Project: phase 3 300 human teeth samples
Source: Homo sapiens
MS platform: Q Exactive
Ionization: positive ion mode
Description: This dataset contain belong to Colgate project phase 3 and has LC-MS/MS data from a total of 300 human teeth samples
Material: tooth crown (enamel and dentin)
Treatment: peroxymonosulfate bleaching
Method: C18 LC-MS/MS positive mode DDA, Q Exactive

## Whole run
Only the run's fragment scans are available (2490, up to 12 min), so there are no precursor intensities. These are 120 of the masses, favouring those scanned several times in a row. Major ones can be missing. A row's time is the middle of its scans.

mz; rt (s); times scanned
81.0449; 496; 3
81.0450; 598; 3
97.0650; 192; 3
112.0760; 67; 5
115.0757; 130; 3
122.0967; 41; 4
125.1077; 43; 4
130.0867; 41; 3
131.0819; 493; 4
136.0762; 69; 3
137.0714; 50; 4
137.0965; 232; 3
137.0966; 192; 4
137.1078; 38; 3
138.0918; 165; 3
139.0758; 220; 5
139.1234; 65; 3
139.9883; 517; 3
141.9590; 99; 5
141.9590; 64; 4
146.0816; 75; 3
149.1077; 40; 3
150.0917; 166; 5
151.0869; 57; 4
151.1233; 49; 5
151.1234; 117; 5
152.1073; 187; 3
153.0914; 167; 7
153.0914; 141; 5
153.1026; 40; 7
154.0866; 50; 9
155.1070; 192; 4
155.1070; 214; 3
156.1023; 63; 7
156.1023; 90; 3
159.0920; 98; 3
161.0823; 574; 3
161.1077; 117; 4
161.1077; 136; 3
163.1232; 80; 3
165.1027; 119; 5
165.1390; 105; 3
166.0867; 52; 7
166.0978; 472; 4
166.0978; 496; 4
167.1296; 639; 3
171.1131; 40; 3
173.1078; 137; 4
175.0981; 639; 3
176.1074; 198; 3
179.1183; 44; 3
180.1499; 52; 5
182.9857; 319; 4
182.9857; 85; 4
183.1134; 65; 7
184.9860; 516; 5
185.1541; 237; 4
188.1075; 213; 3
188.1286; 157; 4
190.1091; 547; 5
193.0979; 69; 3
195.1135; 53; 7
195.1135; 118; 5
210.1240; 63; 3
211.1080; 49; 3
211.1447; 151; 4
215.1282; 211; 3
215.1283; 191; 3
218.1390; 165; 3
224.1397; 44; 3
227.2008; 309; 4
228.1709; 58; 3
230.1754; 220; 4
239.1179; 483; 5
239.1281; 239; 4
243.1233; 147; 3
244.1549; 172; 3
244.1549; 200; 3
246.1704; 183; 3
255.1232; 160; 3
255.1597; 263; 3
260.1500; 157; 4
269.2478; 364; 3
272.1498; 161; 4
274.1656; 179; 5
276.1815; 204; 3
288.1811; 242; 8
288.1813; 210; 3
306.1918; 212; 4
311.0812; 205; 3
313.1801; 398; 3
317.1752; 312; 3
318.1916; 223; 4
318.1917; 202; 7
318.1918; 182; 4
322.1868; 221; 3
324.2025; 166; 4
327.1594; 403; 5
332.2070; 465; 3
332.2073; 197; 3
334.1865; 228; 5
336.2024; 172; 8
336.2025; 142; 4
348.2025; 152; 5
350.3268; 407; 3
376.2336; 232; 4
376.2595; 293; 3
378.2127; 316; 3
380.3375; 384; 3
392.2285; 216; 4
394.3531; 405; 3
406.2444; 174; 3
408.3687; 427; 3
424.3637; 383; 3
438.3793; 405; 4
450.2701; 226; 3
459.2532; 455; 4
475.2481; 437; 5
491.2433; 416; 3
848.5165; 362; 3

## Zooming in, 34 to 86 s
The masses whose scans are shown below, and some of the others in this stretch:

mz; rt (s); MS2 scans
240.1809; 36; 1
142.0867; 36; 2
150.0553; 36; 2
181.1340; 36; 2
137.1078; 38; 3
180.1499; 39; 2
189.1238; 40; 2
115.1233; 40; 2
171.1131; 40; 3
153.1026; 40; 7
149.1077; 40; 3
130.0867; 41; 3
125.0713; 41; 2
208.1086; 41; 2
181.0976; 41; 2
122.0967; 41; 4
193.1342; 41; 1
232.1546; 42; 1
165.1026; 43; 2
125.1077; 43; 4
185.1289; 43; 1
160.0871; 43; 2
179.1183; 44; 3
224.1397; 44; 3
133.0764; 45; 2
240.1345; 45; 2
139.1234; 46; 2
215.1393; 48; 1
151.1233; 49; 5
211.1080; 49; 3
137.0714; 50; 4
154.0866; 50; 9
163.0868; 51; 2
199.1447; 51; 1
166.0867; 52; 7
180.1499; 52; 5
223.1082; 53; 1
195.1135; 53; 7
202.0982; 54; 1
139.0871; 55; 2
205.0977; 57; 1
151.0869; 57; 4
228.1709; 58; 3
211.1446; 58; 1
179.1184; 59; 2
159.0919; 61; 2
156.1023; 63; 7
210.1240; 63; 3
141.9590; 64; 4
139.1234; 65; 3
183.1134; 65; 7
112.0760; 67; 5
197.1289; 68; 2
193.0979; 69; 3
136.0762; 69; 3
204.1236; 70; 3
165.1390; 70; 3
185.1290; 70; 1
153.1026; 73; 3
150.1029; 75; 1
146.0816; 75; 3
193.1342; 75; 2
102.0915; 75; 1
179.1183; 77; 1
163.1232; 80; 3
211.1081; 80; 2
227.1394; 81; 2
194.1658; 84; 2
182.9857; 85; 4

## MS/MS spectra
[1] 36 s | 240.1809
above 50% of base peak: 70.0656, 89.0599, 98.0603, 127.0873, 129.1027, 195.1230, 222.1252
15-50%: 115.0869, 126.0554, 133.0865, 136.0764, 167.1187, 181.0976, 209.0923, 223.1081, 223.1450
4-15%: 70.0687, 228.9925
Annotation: Losses from the precursor: C2H7N to 195.1230. Small ions: 167.1187 C9H15N2O+, 129.1027 C6H13N2O+, 127.0873 C6H11N2O+, 115.0869 C5H11N2O+.

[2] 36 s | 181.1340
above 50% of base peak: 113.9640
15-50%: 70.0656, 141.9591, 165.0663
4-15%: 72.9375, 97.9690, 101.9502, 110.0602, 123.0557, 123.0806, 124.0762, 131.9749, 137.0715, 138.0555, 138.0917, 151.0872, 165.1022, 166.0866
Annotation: Composition C10H17N2O+; not identified further. A better scan would help confirm this. Much of the strong signal is not assigned to this ion.

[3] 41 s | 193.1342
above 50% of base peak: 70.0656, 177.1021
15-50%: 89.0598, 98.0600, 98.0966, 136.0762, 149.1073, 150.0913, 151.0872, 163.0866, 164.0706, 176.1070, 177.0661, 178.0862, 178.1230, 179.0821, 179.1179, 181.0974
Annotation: Best ion formula, uncertain: C11H17N2O+. Confidence 0.88.
Annotated peaks:
  179.1179: C10H15N2O+ (CH2 lost)
  177.1021: C10H13N2O+ (CH4 lost)
  176.1070: C11H14NO+ (NH3 lost)
  163.0866: C9H11N2O+ (C2H6 lost)
  151.0872: C8H11N2O+ (C3H6 lost)
  150.0913: C9H12NO+ (C2H5N lost)
  149.1073: C9H13N2+ (C2H4O lost)
  136.0762: C8H10NO+ (C3H7N lost)
  98.0966: C6H12N+ (C5H5NO lost)
  98.0600: C5H8NO+ (C6H9N lost)
  70.0656: C4H8N+

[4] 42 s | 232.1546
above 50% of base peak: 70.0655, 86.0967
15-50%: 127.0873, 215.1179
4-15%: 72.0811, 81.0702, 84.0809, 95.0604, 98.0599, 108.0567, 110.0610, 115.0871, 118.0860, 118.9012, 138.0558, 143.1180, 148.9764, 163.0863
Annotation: Losses from the precursor: C6H10O4 to 86.0967. Small ions: 98.0599 C5H8NO+, 95.0604 C5H7N2+, 86.0967 C5H12N+, 84.0809 C5H10N+, 81.0702 C6H9+, 72.0811 C4H10N+, 70.0655 C4H8N+. Commonly read as 86.0967 (leucine or isoleucine immonium), 70.0655 (proline immonium), though other structures fit.

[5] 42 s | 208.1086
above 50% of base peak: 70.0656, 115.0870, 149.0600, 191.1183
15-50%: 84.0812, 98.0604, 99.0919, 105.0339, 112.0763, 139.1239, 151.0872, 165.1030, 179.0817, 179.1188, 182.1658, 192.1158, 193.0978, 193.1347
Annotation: Composition C10H14N3O2+; not identified further. A better scan would help confirm this. Confidence 0.97.
Annotated peaks:
  179.0817: C9H11N2O2+ (CH3N lost)
  165.1030: C9H13N2O+ (HNCO lost)
  151.0872: C8H11N2O+ (C2H3NO lost)
  149.0600: C9H9O2+ (CH5N3 lost)
  115.0870: C5H11N2O+ (C5H3NO lost)
  112.0763: C6H10NO+ (C4H4N2O lost)
  105.0339: C7H5O+
  99.0919: C5H11N2+
  98.0604: C5H8NO+
  84.0812: C5H10N+
  70.0656: C4H8N+

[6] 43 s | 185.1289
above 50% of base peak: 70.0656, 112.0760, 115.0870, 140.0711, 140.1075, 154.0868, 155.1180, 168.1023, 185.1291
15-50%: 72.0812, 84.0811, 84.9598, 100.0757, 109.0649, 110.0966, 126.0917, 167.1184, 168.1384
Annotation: Composition C9H17N2O2+; not identified further. Confidence 0.99.
Annotated peaks:
  185.1291: C9H17N2O2+ precursor
  168.1023: C9H14NO2+ (NH3 lost)
  167.1184: C9H15N2O+ (H2O lost)
  155.1180: C8H15N2O+ (CH2O lost)
  154.0868: C8H12NO2+ (CH5N lost)
  140.1075: C8H14NO+ (CH3NO lost)
  140.0711: C7H10NO2+ (C2H7N lost)
  126.0917: C7H12NO+ (C2H5NO lost)
  115.0870: C5H11N2O+ (C4H6O lost)
  112.0760: C6H10NO+ (C3H7NO lost)
  110.0966: C7H12N+ (C2H5NO2 lost)
  109.0649: C7H9O+ (C2H8N2O lost)
  100.0757: C5H10NO+ (C4H7NO lost)
  84.0811: C5H10N+
  72.0812: C4H10N+
  70.0656: C4H8N+

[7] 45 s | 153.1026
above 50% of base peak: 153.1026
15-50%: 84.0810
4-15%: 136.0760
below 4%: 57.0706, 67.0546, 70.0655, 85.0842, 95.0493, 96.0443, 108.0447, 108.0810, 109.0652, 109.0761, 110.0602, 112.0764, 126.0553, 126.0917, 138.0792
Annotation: Composition C8H13N2O+; not identified further. Confidence 1.00.
Annotated peaks:
  153.1026: C8H13N2O+ precursor
  138.0792: C7H10N2O+•
  136.0760: C8H10NO+ (NH3 lost)
  126.0917: C7H12NO+ (HCN lost)
  112.0764: C6H10NO+ (C2H3N lost)
  110.0602: C6H8NO+ (C2H5N lost)
  109.0761: C6H9N2+ (C2H4O lost)
  109.0652: C7H9O+ (CH4N2 lost)
  108.0810: C7H10N+ (CH3NO lost)
  108.0447: C6H6NO+ (C2H7N lost)
  96.0443: C5H6NO+ (C3H7N lost)
  95.0493: C6H7O+ (C2H6N2 lost)
  84.0810: C5H10N+ (C3H3NO lost)
  70.0655: C4H8N+ (C4H5NO lost)
  67.0546: C5H7+ (C3H6N2O lost)
  57.0706: C4H9+ (C4H4N2O lost)

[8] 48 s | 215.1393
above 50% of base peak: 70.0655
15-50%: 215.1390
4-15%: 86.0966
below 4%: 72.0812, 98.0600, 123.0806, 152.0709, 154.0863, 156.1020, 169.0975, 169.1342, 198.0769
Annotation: C10H18N2O3, [M+H]+: H-Pro-Val-OH or an isomer (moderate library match). CC(C)C(NC(=O)C1CCCN1)C(=O)O. Belongs to Carboxylic acids and derivatives.
Annotated peaks:
  215.1390: C10H19N2O3+ precursor
  169.1342: C9H17N2O+ (CH2O2 lost)
  86.0966: C5H12N+
  72.0812: C4H10N+
  70.0655: C4H8N+

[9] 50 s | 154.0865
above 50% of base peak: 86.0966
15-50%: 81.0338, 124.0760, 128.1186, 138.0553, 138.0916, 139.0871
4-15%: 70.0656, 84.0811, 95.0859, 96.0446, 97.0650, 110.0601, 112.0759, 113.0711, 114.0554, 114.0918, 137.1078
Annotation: Composition C8H12NO2+; not identified further. Confidence 0.95.
Annotated peaks:
  138.0553: C7H8NO2+ (CH4 lost)
  124.0760: C7H10NO+ (CH2O lost)
  114.0554: C5H8NO2+ (C3H4 lost)
  112.0759: C6H10NO+ (C2H2O lost)
  110.0601: C6H8NO+ (C2H4O lost)
  97.0650: C6H9O+ (C2H3NO lost)
  96.0446: C5H6NO+ (C3H6O lost)
  95.0859: C7H11+ (CHNO2 lost)
  84.0811: C5H10N+ (C3H2O2 lost)
  81.0338: C5H5O+ (C3H7NO lost)
  70.0656: C4H8N+ (C4H4O2 lost)

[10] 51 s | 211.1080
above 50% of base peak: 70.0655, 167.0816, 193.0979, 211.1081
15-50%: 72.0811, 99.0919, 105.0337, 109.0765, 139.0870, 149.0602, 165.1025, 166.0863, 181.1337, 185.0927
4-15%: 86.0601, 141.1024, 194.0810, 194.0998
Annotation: Ion C10H15N2O3+, likely [M+H]+ of C10H14N2O3; structure open. Confidence 0.88. Class: Carboxylic acids and derivatives.
Annotated peaks:
  211.1081: C10H15N2O3+ precursor
  194.0810: C10H12NO3+ (NH3 lost)
  193.0979: C10H13N2O2+ (H2O lost)
  185.0927: C8H13N2O3+ (C2H2 lost)
  167.0816: C8H11N2O2+ (C2H4O lost)
  166.0863: C9H12NO2+ (CH3NO lost)
  165.1025: C9H13N2O+ (CH2O2 lost)
  149.0602: C9H9O2+ (CH6N2O lost)
  141.1024: C7H13N2O+ (C3H2O2 lost)
  139.0870: C7H11N2O+ (C3H4O2 lost)
  109.0765: C6H9N2+
  105.0337: C7H5O+
  99.0919: C5H11N2+
  86.0601: C4H8NO+
  72.0811: C4H10N+
  70.0655: C4H8N+

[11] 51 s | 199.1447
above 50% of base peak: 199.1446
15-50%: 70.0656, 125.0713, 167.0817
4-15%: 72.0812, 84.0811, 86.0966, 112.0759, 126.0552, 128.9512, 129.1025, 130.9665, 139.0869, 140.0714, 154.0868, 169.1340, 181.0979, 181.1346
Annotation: Ion C10H19N2O2+, likely [M+H]+ of C10H18N2O2; structure open. Confidence 0.70.
Annotated peaks:
  199.1446: C10H19N2O2+ precursor
  181.1346: C10H17N2O+ (H2O lost)
  169.1340: C9H17N2O+ (CH2O lost)
  154.0868: C8H12NO2+ (C2H7N lost)
  140.0714: C7H10NO2+ (C3H9N lost)
  139.0869: C7H11N2O+ (C3H8O lost)
  129.1025: C6H13N2O+ (C4H6O lost)
  126.0552: C6H8NO2+ (C4H11N lost)
  125.0713: C6H9N2O+ (C4H10O lost)
  112.0759: C6H10NO+ (C4H9NO lost)
  86.0966: C5H12N+
  84.0811: C5H10N+
  72.0812: C4H10N+
  70.0656: C4H8N+

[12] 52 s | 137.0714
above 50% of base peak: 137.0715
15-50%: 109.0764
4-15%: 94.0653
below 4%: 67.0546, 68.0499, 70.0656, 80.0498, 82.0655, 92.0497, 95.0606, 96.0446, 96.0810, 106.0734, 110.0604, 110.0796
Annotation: Composition C7H9N2O+; not identified further. Confidence 1.00.
Annotated peaks:
  137.0715: C7H9N2O+ precursor
  110.0604: C6H8NO+ (HCN lost)
  109.0764: C6H9N2+ (CO lost)
  95.0606: C5H7N2+ (C2H2O lost)
  94.0653: C6H8N+ (HNCO lost)
  82.0655: C5H8N+ (C2HNO lost)
  80.0498: C5H6N+ (C2H3NO lost)
  68.0499: C4H6N+ (C3H3NO lost)
  67.0546: C5H7+ (C2H2N2O lost)

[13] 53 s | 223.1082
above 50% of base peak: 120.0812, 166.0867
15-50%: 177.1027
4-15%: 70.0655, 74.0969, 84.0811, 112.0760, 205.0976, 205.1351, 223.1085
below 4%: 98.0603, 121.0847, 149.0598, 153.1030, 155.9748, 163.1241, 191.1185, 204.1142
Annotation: Tentative: Glycyl-L-phenylalanine (C11H14N2O3, [M+H]+), NCC(=O)NC(Cc1ccccc1)C(=O)O, or a close isomer. Belongs to Organic acids and derivatives > Carboxylic acids and derivatives.
Annotated peaks:
  223.1085: C11H15N2O3+ precursor
  205.0976: C11H13N2O2+ (H2O lost)
  177.1027: C10H13N2O+ (CH2O2 lost)
  166.0867: C9H12NO2+ (C2H3NO lost)
  149.0598: C9H9O2+ (C2H6N2O lost)
  120.0812: C8H10N+

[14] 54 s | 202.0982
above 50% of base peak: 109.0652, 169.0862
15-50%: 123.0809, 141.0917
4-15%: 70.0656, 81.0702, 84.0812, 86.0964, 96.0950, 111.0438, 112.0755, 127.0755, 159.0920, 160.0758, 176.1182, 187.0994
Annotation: Best ion formula, uncertain: C11H12N3O+. Possibly formed in the source. Confidence 0.53.
Annotated peaks:
  160.0758: C10H10NO+ (CH2N2 lost)
  159.0920: C10H11N2+ (HNCO lost)
  111.0438: C4H5N3O+•
  109.0652: C7H9O+ (C4H3N3 lost)
  81.0702: C6H9+
  70.0656: C4H8N+

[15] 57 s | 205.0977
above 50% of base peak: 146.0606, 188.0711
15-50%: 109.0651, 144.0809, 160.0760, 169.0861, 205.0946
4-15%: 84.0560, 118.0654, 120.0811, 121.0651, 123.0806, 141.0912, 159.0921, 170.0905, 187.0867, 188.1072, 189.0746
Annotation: Level 3: C11H12N2O2 | [M+H]+ | Tryptophan or isomer | NC(Cc1c[nH]c2ccccc12)C(=O)O Ambiguous: O=C(O)CNCc1c[nH]c2ccccc12 fits too. Belongs to Organoheterocyclic compounds / Indoles and derivatives.
Annotated peaks:
  188.0711: C11H10NO2+ (NH3 lost)
  160.0760: C10H10NO+ (CH3NO lost)
  159.0921: C10H11N2+ (CH2O2 lost)
  146.0606: C9H8NO+ (C2H5NO lost)
  144.0809: C10H10N+ (CH3NO2 lost)
  118.0654: C8H8N+ (C3H5NO2 lost)

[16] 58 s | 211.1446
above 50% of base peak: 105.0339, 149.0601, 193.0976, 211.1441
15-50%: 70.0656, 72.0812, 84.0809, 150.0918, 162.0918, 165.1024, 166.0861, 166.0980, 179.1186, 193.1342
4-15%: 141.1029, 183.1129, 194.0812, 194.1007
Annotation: Composition C11H19N2O2+; not identified further. Confidence 0.99.
Annotated peaks:
  211.1441: C11H19N2O2+ precursor
  193.1342: C11H17N2O+ (H2O lost)
  183.1129: C9H15N2O2+ (C2H4 lost)
  179.1186: C10H15N2O+ (CH4O lost)
  166.0861: C9H12NO2+ (C2H7N lost)
  165.1024: C9H13N2O+ (C2H6O lost)
  162.0918: C10H12NO+
  150.0918: C9H12NO+ (C2H7NO lost)
  141.1029: C7H13N2O+ (C4H6O lost)
  105.0339: C7H5O+
  84.0809: C5H10N+
  72.0812: C4H10N+
  70.0656: C4H8N+

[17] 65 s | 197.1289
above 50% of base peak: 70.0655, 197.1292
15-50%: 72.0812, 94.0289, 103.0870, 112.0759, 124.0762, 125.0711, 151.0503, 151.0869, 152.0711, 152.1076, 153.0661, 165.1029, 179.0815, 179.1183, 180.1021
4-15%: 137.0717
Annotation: Composition C10H17N2O2+; not identified further. Confidence 0.98.
Annotated peaks:
  197.1292: C10H17N2O2+ precursor
  180.1021: C10H14NO2+ (NH3 lost)
  179.1183: C10H15N2O+ (H2O lost)
  165.1029: C9H13N2O+ (CH4O lost)
  153.0661: C7H9N2O2+ (C3H8 lost)
  152.1076: C9H14NO+ (CH3NO lost)
  152.0711: C8H10NO2+ (C2H7N lost)
  151.0869: C8H11N2O+ (C2H6O lost)
  137.0717: C7H9N2O+ (C3H8O lost)
  125.0711: C6H9N2O+ (C4H8O lost)
  124.0762: C7H10NO+ (C3H7NO lost)
  112.0759: C6H10NO+ (C4H7NO lost)
  103.0870: C4H11N2O+ (C6H6O lost)
  94.0289: C5H4NO+
  72.0812: C4H10N+
  70.0655: C4H8N+

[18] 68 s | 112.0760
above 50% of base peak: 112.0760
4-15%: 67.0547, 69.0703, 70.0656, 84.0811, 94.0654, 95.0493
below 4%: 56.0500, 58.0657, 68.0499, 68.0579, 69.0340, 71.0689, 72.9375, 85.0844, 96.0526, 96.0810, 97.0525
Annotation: Composition C6H10NO+; not identified further. Confidence 1.00.
Annotated peaks:
  112.0760: C6H10NO+ precursor
  95.0493: C6H7O+ (NH3 lost)
  94.0654: C6H8N+ (H2O lost)
  84.0811: C5H10N+ (CO lost)
  70.0656: C4H8N+ (C2H2O lost)
  69.0703: C5H9+ (HNCO lost)
  69.0340: C4H5O+ (C2H5N lost)
  68.0499: C4H6N+ (C2H4O lost)
  67.0547: C5H7+ (CH3NO lost)
  58.0657: C3H8N+ (C3H2O lost)
  56.0500: C3H6N+ (C3H4O lost)

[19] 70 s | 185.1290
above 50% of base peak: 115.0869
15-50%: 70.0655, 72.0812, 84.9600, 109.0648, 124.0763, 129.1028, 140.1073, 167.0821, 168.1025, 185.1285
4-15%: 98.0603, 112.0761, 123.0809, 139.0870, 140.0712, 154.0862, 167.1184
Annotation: Ion C9H17N2O2+, likely [M+H]+ of C9H16N2O2; structure open. Confidence 0.95.
Annotated peaks:
  185.1285: C9H17N2O2+ precursor
  168.1025: C9H14NO2+ (NH3 lost)
  167.1184: C9H15N2O+ (H2O lost)
  154.0862: C8H12NO2+ (CH5N lost)
  140.1073: C8H14NO+ (CH3NO lost)
  140.0712: C7H10NO2+ (C2H7N lost)
  139.0870: C7H11N2O+ (C2H6O lost)
  129.1028: C6H13N2O+ (C3H4O lost)
  124.0763: C7H10NO+ (C2H7NO lost)
  115.0869: C5H11N2O+ (C4H6O lost)
  112.0761: C6H10NO+ (C3H7NO lost)
  109.0648: C7H9O+ (C2H8N2O lost)
  98.0603: C5H8NO+ (C4H9NO lost)
  72.0812: C4H10N+
  70.0655: C4H8N+

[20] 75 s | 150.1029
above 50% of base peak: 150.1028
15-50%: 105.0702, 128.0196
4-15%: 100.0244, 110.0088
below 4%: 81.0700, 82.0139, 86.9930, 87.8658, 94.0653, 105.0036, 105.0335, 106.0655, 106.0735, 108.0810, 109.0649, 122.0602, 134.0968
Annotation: Ion C8H12N3+, likely [M+H]+ of C8H11N3; structure open.

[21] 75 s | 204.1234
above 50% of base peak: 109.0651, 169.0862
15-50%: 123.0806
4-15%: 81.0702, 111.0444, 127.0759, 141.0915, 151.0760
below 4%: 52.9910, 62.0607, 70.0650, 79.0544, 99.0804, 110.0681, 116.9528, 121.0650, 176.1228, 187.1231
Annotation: Composition C9H18NO4+; not identified further. Confidence 1.00. Class: Lactones.
Annotated peaks:
  169.0862: C9H13O3+ (H2O + NH3 lost)
  151.0760: C9H11O2+ (2 H2O + NH3 lost)
  141.0915: C8H13O2+ (CH5NO2 lost)
  127.0759: C7H11O2+ (C2H7NO2 lost)
  111.0444: C6H7O2+
  109.0651: C7H9O+
  81.0702: C6H9+

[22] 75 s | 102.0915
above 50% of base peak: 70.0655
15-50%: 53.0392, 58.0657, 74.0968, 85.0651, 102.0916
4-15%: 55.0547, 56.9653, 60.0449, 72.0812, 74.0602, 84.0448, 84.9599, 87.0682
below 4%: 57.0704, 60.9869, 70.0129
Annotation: Composition C5H12NO+; not identified further. Confidence 1.00.
Annotated peaks:
  102.0916: C5H12NO+ precursor
  85.0651: C5H9O+ (NH3 lost)
  74.0968: C4H12N+ (CO lost)
  74.0602: C3H8NO+ (C2H4 lost)
  72.0812: C4H10N+ (CH2O lost)
  70.0655: C4H8N+ (CH4O lost)
  60.0449: C2H6NO+ (C3H6 lost)
  58.0657: C3H8N+ (C2H4O lost)
  55.0547: C4H7+ (CH5NO lost)
  53.0392: C4H5+

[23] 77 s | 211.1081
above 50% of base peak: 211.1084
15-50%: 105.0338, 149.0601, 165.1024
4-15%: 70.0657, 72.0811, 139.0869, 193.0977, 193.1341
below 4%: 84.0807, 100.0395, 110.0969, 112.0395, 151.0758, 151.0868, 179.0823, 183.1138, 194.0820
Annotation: Ion C10H15N2O3+, likely [M+H]+ of C10H14N2O3; structure open. Confidence 0.71.
Annotated peaks:
  211.1084: C10H15N2O3+ precursor
  194.0820: C10H12NO3+ (NH3 lost)
  193.0977: C10H13N2O2+ (H2O lost)
  183.1138: C9H15N2O2+ (CO lost)
  179.0823: C9H11N2O2+ (CH4O lost)
  165.1024: C9H13N2O+ (CH2O2 lost)
  151.0868: C8H11N2O+ (C2H4O2 lost)
  151.0758: C9H11O2+ (CH4N2O lost)
  149.0601: C9H9O2+ (CH6N2O lost)
  139.0869: C7H11N2O+ (C3H4O2 lost)
  112.0395: C5H6NO2+ (C5H9NO lost)
  110.0969: C7H12N+
  105.0338: C7H5O+
  100.0395: C4H6NO2+
  84.0807: C5H10N+
  72.0811: C4H10N+
  70.0657: C4H8N+

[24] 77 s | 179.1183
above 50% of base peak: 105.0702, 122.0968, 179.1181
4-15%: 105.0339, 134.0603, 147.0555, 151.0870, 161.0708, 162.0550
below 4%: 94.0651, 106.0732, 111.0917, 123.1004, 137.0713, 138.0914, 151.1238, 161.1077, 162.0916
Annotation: Composition C10H15N2O+; not identified further. Confidence 1.00. Class: Carboxylic acids and derivatives.
Annotated peaks:
  179.1181: C10H15N2O+ precursor
  151.0870: C8H11N2O+ (C2H4 lost)
  134.0603: C8H8NO+ (C2H7N lost)
  122.0968: C8H12N+ (C2H3NO lost)
  105.0702: C8H9+ (C2H6N2O lost)
  105.0339: C7H5O+ (C3H10N2 lost)

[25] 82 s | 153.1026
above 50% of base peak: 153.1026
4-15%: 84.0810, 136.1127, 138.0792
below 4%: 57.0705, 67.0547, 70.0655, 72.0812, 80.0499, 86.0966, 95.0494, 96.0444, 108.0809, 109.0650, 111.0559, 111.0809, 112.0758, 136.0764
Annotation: Ion C8H13N2O+, likely [M+H]+ of C8H12N2O; structure open. Confidence 0.95.
Annotated peaks:
  153.1026: C8H13N2O+ precursor
  138.0792: C7H10N2O+•
  136.0764: C8H10NO+ (NH3 lost)
  112.0758: C6H10NO+ (C2H3N lost)
  111.0809: C7H11O+ (CH2N2 lost)
  111.0559: C5H7N2O+ (C3H6 lost)
  109.0650: C7H9O+ (CH4N2 lost)
  108.0809: C7H10N+ (CH3NO lost)
  96.0444: C5H6NO+ (C3H7N lost)
  95.0494: C6H7O+ (C2H6N2 lost)
  86.0966: C5H12N+ (C3HNO lost)
  84.0810: C5H10N+ (C3H3NO lost)
  80.0499: C5H6N+ (C3H7NO lost)
  72.0812: C4H10N+ (C4H3NO lost)
  70.0655: C4H8N+ (C4H5NO lost)
  67.0547: C5H7+ (C3H6N2O lost)
  57.0705: C4H9+ (C4H4N2O lost)

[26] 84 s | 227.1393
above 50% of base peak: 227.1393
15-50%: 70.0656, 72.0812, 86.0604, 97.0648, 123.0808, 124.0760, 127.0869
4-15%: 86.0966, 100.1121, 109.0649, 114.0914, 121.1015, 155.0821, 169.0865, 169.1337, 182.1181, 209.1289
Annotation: Ion C11H19N2O3+, likely [M+H]+ of C11H18N2O3; structure open. Confidence 0.89. Class: Carboxylic acids and derivatives.
Annotated peaks:
  227.1393: C11H19N2O3+ precursor
  209.1289: C11H17N2O2+ (H2O lost)
  182.1181: C10H16NO2+ (CH3NO lost)
  169.1337: C9H17N2O+ (C2H2O2 lost)
  169.0865: C9H13O3+ (C2H6N2 lost)
  155.0821: C7H11N2O2+ (C4H8O lost)
  127.0869: C6H11N2O+
  124.0760: C7H10NO+
  121.1015: C9H13+
  114.0914: C6H12NO+
  109.0649: C7H9O+
  100.1121: C6H14N+
  97.0648: C6H9O+
  86.0966: C5H12N+
  86.0604: C4H8NO+
  72.0812: C4H10N+
  70.0656: C4H8N+

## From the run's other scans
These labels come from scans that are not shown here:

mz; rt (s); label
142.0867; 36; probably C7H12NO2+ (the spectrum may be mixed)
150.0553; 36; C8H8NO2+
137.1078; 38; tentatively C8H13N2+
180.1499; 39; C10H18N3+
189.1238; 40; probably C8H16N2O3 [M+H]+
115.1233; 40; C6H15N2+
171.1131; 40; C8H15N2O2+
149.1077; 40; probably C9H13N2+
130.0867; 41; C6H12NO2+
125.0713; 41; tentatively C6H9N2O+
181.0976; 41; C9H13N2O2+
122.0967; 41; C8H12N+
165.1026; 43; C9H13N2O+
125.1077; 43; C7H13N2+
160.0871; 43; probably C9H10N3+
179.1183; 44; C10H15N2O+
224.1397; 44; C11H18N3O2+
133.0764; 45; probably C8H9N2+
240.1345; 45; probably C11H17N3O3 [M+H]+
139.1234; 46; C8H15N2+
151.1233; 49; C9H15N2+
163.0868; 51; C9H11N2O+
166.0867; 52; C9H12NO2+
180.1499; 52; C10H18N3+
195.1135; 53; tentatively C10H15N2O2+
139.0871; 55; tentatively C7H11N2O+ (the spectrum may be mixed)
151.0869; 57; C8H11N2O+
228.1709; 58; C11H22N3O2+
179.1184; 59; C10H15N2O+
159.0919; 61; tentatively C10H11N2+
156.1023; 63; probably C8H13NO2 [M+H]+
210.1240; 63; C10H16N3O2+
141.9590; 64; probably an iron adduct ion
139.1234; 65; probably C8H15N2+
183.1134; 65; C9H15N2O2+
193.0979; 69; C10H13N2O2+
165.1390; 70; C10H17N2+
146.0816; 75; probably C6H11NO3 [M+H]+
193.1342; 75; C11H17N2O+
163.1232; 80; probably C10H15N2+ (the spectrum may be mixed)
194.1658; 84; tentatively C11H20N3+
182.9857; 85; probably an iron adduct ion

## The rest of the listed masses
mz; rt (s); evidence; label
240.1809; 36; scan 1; no label
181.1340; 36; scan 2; probably C10H17N2O+ (the spectrum may be mixed)
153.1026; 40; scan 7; C8H13N2O+
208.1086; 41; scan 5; probably C10H14N3O2+
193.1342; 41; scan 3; tentatively C11H17N2O+
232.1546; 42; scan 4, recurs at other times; no label (perhaps background, or a peak's tail)
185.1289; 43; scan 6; C9H17N2O2+
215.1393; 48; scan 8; tentatively H-Pro-Val-OH or an isomer, C10H18N2O3 [M+H]+
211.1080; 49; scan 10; probably C10H14N2O3 [M+H]+
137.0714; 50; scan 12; C7H9N2O+
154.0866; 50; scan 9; C8H12NO2+
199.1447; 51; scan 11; probably C10H18N2O2 [M+H]+
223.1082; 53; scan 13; tentatively Glycyl-L-phenylalanine or an isomer, C11H14N2O3 [M+H]+
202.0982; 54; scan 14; tentatively C11H12N3O+
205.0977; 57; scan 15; tentatively Tryptophan or an isomer, C11H12N2O2 [M+H]+
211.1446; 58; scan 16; C11H19N2O2+
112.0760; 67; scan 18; C6H10NO+
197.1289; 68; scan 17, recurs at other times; C10H17N2O2+ (perhaps background, or a peak's tail)
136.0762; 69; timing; probably [M+H-NH3]+ of the molecule that gives 153.1026 (C8H12N2O)
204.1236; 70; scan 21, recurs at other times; C9H18NO4+ (perhaps background, or a peak's tail)
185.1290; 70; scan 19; probably C9H16N2O2 [M+H]+
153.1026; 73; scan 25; probably C8H12N2O [M+H]+
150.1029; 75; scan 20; probably C8H11N3 [M+H]+
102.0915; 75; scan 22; C5H12NO+
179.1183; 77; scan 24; C10H15N2O+
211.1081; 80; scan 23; probably C10H14N2O3 [M+H]+
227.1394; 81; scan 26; probably C11H18N2O3 [M+H]+

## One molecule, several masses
- At 73 s, 2 masses probably come from one molecule, C8H12N2O: 153.1026 [M+H]+ and 136.0762 [M+H-NH3]+.